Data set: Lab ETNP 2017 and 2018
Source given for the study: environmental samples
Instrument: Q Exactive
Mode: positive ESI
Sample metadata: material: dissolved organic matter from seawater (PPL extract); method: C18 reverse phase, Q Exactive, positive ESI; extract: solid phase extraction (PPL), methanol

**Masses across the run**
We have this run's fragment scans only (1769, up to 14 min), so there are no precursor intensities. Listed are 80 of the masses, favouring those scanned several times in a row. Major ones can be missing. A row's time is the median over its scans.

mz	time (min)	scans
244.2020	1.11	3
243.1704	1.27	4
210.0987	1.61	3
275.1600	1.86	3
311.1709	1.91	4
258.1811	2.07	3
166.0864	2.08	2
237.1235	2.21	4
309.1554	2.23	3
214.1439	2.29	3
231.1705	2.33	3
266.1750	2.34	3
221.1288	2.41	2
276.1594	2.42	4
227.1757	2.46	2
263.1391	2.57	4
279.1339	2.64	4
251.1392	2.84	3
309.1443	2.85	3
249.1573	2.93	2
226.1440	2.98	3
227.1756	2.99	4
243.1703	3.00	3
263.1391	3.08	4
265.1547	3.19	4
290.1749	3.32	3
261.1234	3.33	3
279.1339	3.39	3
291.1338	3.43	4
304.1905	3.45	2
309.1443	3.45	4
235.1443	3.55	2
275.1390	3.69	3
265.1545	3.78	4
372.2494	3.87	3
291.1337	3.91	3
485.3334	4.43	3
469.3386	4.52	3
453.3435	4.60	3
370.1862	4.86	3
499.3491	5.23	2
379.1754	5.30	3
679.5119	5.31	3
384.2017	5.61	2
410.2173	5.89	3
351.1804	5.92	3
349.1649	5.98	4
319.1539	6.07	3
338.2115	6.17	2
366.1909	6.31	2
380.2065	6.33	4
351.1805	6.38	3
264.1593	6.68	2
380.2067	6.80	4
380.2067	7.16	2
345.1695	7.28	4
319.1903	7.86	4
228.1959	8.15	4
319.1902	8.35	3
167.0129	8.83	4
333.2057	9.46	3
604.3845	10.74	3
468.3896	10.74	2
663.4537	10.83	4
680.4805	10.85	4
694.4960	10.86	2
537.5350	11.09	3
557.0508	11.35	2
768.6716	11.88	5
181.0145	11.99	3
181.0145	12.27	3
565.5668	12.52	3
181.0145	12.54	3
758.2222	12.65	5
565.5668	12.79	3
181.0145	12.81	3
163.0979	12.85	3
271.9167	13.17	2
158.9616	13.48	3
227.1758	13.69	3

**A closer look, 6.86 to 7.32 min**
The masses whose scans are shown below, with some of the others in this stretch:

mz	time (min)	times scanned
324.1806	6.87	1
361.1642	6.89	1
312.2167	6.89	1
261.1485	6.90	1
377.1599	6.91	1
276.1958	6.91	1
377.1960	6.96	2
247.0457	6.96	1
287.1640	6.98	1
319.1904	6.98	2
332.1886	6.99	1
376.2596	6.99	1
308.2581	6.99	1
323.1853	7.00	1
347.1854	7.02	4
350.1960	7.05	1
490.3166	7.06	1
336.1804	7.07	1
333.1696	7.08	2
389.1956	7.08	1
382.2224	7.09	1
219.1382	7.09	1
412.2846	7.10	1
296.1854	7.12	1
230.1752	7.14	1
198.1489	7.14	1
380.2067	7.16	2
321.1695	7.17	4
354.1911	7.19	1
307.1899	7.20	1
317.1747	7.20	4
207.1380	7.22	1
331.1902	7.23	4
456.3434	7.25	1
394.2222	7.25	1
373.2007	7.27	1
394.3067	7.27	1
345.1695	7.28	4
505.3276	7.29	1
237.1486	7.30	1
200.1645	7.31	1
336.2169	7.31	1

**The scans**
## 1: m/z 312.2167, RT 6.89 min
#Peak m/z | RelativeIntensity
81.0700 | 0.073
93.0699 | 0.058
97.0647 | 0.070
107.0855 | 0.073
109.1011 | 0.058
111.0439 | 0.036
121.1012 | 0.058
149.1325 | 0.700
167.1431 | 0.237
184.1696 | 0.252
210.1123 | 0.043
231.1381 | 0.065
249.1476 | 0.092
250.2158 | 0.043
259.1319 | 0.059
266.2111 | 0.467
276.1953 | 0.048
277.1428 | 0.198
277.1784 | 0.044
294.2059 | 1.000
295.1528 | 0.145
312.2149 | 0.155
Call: Assigned product ions: 294.2059 C17H28NO3+, 266.2111 C16H28NO2+, 149.1325 C11H17+. Composition C17H30NO4+; not identified further. Estimated probability 1.00.

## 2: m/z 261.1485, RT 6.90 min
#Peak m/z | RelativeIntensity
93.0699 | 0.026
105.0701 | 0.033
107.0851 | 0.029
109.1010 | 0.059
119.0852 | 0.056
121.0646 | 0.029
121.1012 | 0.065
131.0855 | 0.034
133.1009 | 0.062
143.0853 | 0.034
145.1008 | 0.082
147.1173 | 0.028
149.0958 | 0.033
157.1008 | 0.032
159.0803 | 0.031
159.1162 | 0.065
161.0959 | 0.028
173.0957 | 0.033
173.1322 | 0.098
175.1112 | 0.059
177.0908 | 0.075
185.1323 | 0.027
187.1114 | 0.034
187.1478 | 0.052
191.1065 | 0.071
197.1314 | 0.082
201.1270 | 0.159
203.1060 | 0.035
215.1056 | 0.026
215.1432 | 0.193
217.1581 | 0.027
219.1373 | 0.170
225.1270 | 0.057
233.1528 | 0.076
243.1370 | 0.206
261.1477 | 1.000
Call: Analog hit: artemisinin | CC1CCC2C(C)C(=O)OC3OC4(C)CCC1C32OO4 | [M+H-2H2O]+ | delta +14.0157 | +CH2. That gives C16H21O3+. Likely change: one more CH2 (methylated form or homolog). The scaffold is a hypothesis.

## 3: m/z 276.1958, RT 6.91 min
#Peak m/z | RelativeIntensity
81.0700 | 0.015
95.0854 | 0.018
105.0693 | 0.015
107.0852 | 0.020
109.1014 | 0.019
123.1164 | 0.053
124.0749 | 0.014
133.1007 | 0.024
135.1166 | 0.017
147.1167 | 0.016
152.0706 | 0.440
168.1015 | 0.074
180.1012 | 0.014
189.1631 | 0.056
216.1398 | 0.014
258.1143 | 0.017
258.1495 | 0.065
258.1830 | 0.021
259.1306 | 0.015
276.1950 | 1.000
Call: Fragment formulas: 189.1631 C14H21+, 168.1015 C9H14NO2+, 152.0706 C8H10NO2+. Composition C17H26NO2+; not identified further. Estimated probability 0.92.

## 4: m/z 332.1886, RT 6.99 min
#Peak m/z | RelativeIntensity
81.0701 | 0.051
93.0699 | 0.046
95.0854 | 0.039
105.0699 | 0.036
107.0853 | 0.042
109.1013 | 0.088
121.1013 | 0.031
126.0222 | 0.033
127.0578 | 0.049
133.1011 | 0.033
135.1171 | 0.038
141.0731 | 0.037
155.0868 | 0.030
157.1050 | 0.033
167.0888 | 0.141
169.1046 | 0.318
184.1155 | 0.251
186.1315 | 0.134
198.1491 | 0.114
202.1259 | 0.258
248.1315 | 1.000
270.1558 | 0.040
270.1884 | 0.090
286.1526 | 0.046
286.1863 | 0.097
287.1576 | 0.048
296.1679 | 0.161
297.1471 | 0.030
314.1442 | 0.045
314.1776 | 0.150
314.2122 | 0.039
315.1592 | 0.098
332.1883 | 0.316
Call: Fragments: 248.1315 C11H22NO3S+, 202.1259 C10H20NOS+, 184.1155 C10H18NS+, 169.1046 C10H17S+. Composition C16H30NO4S+; not identified further. Estimated probability 0.97.

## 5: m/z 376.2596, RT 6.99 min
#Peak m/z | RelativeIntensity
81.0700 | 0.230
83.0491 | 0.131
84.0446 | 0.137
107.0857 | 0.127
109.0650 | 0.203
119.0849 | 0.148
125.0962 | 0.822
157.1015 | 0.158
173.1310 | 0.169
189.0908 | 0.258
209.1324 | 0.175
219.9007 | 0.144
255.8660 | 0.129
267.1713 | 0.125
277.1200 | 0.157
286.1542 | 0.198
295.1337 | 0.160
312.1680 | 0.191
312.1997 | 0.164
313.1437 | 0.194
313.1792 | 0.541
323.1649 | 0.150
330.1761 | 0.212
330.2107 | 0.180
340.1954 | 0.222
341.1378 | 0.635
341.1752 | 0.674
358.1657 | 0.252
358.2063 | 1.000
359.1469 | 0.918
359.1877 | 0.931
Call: Fragments with one fitting formula: 157.1015 C12H13+, 125.0962 C8H13O+, 119.0849 C9H11+, 109.0650 C7H9O+, 81.0700 C6H9+.

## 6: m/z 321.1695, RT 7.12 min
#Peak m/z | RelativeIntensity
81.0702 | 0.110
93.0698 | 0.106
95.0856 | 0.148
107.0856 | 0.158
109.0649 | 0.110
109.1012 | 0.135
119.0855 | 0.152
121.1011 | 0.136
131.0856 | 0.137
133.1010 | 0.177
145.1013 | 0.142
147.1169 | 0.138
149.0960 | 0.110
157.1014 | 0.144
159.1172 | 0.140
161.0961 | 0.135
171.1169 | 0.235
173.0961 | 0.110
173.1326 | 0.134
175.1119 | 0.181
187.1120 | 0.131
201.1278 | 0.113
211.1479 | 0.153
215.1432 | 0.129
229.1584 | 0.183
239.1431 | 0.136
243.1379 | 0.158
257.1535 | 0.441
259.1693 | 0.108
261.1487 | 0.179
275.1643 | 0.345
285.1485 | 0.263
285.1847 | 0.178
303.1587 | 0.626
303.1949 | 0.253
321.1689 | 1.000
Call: Assigned product ions: 303.1587 C18H23O4+, 275.1643 C17H23O3+, 257.1535 C17H21O2+. C18H25O5+; most likely C18H24O5 as [M+H]+. No structure assigned. Estimated probability 0.90.

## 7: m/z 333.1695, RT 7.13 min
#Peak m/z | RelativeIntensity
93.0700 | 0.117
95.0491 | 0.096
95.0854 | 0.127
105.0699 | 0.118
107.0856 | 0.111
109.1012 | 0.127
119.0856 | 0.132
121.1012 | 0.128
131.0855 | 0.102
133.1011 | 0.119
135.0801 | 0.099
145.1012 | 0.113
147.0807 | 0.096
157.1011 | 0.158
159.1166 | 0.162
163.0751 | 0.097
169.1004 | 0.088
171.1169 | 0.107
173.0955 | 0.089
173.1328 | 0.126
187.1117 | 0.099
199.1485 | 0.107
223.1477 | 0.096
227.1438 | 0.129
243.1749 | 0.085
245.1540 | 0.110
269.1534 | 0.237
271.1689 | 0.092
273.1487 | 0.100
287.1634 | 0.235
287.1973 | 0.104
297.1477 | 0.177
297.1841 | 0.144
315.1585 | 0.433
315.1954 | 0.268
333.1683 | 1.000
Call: Assigned product ions: 315.1585 C19H23O4+, 297.1477 C19H21O3+, 287.1634 C18H23O3+, 269.1534 C18H21O2+. Composition C19H25O5+; not identified further. Estimated probability 1.00.

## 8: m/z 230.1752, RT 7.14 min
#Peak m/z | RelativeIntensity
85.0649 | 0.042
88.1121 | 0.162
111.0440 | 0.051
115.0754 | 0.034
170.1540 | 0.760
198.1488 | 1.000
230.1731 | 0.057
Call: C12H24NO3+; most likely C12H23NO3 as [M+H]+. No structure assigned. Estimated probability 1.00. Likely class: Fatty Acyls.

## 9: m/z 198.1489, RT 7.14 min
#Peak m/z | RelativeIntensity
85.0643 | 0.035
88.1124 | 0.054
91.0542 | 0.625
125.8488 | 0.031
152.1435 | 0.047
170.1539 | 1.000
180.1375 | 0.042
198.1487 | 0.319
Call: Fragment formulas: 170.1539 C10H20NO+, 152.1435 C10H18N+, 91.0542 C7H7+, 88.1124 C5H14N+. Composition C11H20NO2+; not identified further. Possibly formed in the source. Estimated probability 1.00.

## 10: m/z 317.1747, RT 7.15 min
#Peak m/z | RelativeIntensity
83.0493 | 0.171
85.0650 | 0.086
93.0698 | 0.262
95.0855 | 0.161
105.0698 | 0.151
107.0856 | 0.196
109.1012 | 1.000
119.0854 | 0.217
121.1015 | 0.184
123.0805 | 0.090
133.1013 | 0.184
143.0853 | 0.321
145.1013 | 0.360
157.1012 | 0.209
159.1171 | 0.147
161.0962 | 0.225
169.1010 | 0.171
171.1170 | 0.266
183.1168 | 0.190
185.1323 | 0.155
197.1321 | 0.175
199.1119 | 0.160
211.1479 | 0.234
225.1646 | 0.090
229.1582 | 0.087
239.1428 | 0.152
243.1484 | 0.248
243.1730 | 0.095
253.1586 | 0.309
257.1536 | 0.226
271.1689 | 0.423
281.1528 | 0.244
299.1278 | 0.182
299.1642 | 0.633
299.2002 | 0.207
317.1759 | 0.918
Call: Assigned ions: 299.1642 C19H23O3+, 271.1689 C18H23O2+, 145.1013 C11H13+, 109.1012 C8H13+. Composition C19H25O4+; not identified further. Estimated probability 0.99.

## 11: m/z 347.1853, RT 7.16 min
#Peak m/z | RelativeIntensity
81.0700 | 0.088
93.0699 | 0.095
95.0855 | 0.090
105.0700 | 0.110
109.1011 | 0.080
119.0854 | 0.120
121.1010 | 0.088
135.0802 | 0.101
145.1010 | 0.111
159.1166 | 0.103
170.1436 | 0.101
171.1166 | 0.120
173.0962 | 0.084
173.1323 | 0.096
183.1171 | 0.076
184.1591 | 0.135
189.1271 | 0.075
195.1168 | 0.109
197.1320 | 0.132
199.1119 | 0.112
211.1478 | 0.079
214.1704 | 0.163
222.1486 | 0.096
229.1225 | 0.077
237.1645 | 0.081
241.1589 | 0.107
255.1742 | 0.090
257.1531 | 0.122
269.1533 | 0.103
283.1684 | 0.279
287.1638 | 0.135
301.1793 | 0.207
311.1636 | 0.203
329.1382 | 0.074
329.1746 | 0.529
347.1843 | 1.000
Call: Peaks explained: 329.1746 C20H25O4+, 283.1684 C19H23O2+. Composition C20H27O5+; not identified further. Estimated probability 1.00.

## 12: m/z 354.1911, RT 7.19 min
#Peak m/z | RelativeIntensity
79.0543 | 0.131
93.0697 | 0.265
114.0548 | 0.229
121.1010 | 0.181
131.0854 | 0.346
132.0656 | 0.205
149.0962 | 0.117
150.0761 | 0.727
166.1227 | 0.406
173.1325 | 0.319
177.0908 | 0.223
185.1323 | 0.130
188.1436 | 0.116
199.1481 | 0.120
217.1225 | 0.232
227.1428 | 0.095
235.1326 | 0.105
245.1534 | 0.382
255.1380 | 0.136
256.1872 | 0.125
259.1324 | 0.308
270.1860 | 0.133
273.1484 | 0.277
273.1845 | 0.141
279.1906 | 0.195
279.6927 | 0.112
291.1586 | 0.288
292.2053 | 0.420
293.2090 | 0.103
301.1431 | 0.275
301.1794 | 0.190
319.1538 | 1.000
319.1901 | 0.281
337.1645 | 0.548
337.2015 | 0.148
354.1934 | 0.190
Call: Assigned ions: 319.1538 C18H23O5+, 150.0761 C5H12NO4+. Composition C18H28NO6+; not identified further. Estimated probability 1.00.

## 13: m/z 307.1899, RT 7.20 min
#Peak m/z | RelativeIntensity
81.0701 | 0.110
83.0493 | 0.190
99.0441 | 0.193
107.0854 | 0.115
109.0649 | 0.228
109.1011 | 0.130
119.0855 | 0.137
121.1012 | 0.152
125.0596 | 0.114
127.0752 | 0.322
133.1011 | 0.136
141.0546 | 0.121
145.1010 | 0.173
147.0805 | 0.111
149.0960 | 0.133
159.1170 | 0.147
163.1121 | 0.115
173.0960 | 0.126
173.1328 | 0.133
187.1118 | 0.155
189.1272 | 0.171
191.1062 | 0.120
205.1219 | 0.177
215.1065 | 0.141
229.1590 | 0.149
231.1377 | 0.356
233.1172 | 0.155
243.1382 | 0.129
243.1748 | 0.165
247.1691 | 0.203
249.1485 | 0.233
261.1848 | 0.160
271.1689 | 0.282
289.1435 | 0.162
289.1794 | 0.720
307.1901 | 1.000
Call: Peaks explained: 289.1794 C18H25O3+, 231.1377 C15H19O2+. Composition C18H27O4+; not identified further. Estimated probability 1.00.

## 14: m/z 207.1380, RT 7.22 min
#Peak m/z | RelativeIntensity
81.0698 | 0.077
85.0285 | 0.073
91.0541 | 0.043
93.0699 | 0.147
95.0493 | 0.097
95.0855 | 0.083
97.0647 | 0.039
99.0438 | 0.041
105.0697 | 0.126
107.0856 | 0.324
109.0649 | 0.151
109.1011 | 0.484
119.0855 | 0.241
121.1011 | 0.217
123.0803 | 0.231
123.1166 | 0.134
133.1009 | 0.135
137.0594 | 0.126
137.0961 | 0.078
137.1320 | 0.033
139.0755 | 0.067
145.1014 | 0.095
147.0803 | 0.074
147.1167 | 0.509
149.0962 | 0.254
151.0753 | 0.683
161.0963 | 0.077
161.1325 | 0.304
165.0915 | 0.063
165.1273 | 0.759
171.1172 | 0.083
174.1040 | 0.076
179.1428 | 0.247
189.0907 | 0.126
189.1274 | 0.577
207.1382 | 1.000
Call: Fragment formulas: 165.1273 C11H17O+, 151.0753 C9H11O2+. Composition C13H19O2+; not identified further. Estimated probability 1.00.

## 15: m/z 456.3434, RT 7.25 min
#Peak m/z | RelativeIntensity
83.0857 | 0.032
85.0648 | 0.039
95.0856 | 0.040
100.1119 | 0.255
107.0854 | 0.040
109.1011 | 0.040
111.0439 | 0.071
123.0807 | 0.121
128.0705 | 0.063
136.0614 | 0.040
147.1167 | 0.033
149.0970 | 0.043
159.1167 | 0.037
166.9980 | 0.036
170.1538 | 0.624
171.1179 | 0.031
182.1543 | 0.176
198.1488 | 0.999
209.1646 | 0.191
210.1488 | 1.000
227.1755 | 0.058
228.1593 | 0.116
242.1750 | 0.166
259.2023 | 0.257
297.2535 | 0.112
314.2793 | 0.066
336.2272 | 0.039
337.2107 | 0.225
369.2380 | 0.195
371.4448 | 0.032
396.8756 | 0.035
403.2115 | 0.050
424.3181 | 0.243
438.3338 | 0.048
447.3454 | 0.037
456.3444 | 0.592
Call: Peaks explained: 259.2023 C13H27N2O3+, 210.1488 C12H20NO2+, 198.1488 C11H20NO2+, 170.1538 C10H20NO+. C24H46N3O5+; most likely C24H45N3O5 as [M+H]+. No structure assigned. Estimated probability 0.97.

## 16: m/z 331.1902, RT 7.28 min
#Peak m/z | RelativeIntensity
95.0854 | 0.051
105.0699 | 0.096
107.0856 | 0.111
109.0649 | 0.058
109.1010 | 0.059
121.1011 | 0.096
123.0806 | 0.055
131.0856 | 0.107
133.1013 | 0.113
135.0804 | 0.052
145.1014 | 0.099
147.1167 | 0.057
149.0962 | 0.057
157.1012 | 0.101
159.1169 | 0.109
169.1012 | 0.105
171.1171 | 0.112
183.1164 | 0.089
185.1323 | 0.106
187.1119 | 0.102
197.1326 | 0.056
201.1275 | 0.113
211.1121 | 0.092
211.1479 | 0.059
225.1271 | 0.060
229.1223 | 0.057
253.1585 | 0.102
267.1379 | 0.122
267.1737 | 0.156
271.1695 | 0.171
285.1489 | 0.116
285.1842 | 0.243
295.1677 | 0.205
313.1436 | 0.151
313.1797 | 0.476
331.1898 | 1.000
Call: Peaks explained: 313.1797 C20H25O3+, 285.1842 C19H25O2+, 271.1695 C18H23O2+. Composition C20H27O4+; not identified further. Estimated probability 1.00.

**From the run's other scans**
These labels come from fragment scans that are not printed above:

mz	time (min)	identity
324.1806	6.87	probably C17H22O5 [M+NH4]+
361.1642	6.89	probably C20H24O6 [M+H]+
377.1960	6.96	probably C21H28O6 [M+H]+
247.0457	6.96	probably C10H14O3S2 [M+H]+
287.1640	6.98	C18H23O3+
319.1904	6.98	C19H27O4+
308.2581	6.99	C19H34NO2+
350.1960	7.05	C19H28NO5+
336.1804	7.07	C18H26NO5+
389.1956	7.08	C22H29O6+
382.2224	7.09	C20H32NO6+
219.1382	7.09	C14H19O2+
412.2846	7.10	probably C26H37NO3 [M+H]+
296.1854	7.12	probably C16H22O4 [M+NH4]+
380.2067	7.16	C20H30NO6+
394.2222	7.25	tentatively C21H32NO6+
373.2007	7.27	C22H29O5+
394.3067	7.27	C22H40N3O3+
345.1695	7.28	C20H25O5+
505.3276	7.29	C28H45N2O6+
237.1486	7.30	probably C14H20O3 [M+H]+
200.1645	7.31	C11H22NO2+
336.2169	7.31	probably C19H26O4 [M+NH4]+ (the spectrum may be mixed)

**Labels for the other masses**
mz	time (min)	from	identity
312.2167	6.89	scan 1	C17H30NO4+
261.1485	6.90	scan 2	C16H21O3+
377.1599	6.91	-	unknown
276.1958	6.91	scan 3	C17H26NO2+
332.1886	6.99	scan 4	C16H30NO4S+
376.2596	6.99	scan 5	unknown
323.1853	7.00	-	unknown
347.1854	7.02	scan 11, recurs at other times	C20H27O5+ (perhaps background, or a peak's tail)
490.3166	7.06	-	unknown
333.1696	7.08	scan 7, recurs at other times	C19H25O5+ (perhaps background, or a peak's tail)
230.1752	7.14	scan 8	probably C12H23NO3 [M+H]+
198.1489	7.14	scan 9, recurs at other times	C11H20NO2+ (perhaps background, or a peak's tail)
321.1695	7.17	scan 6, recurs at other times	probably C18H24O5 [M+H]+ (perhaps background, or a peak's tail)
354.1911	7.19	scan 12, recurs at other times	C18H28NO6+ (perhaps background, or a peak's tail)
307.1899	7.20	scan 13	C18H27O4+
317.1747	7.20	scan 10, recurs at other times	C19H25O4+ (perhaps background, or a peak's tail)
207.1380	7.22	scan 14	C13H19O2+
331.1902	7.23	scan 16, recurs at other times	C20H27O4+ (perhaps background, or a peak's tail)
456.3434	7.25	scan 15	probably C24H45N3O5 [M+H]+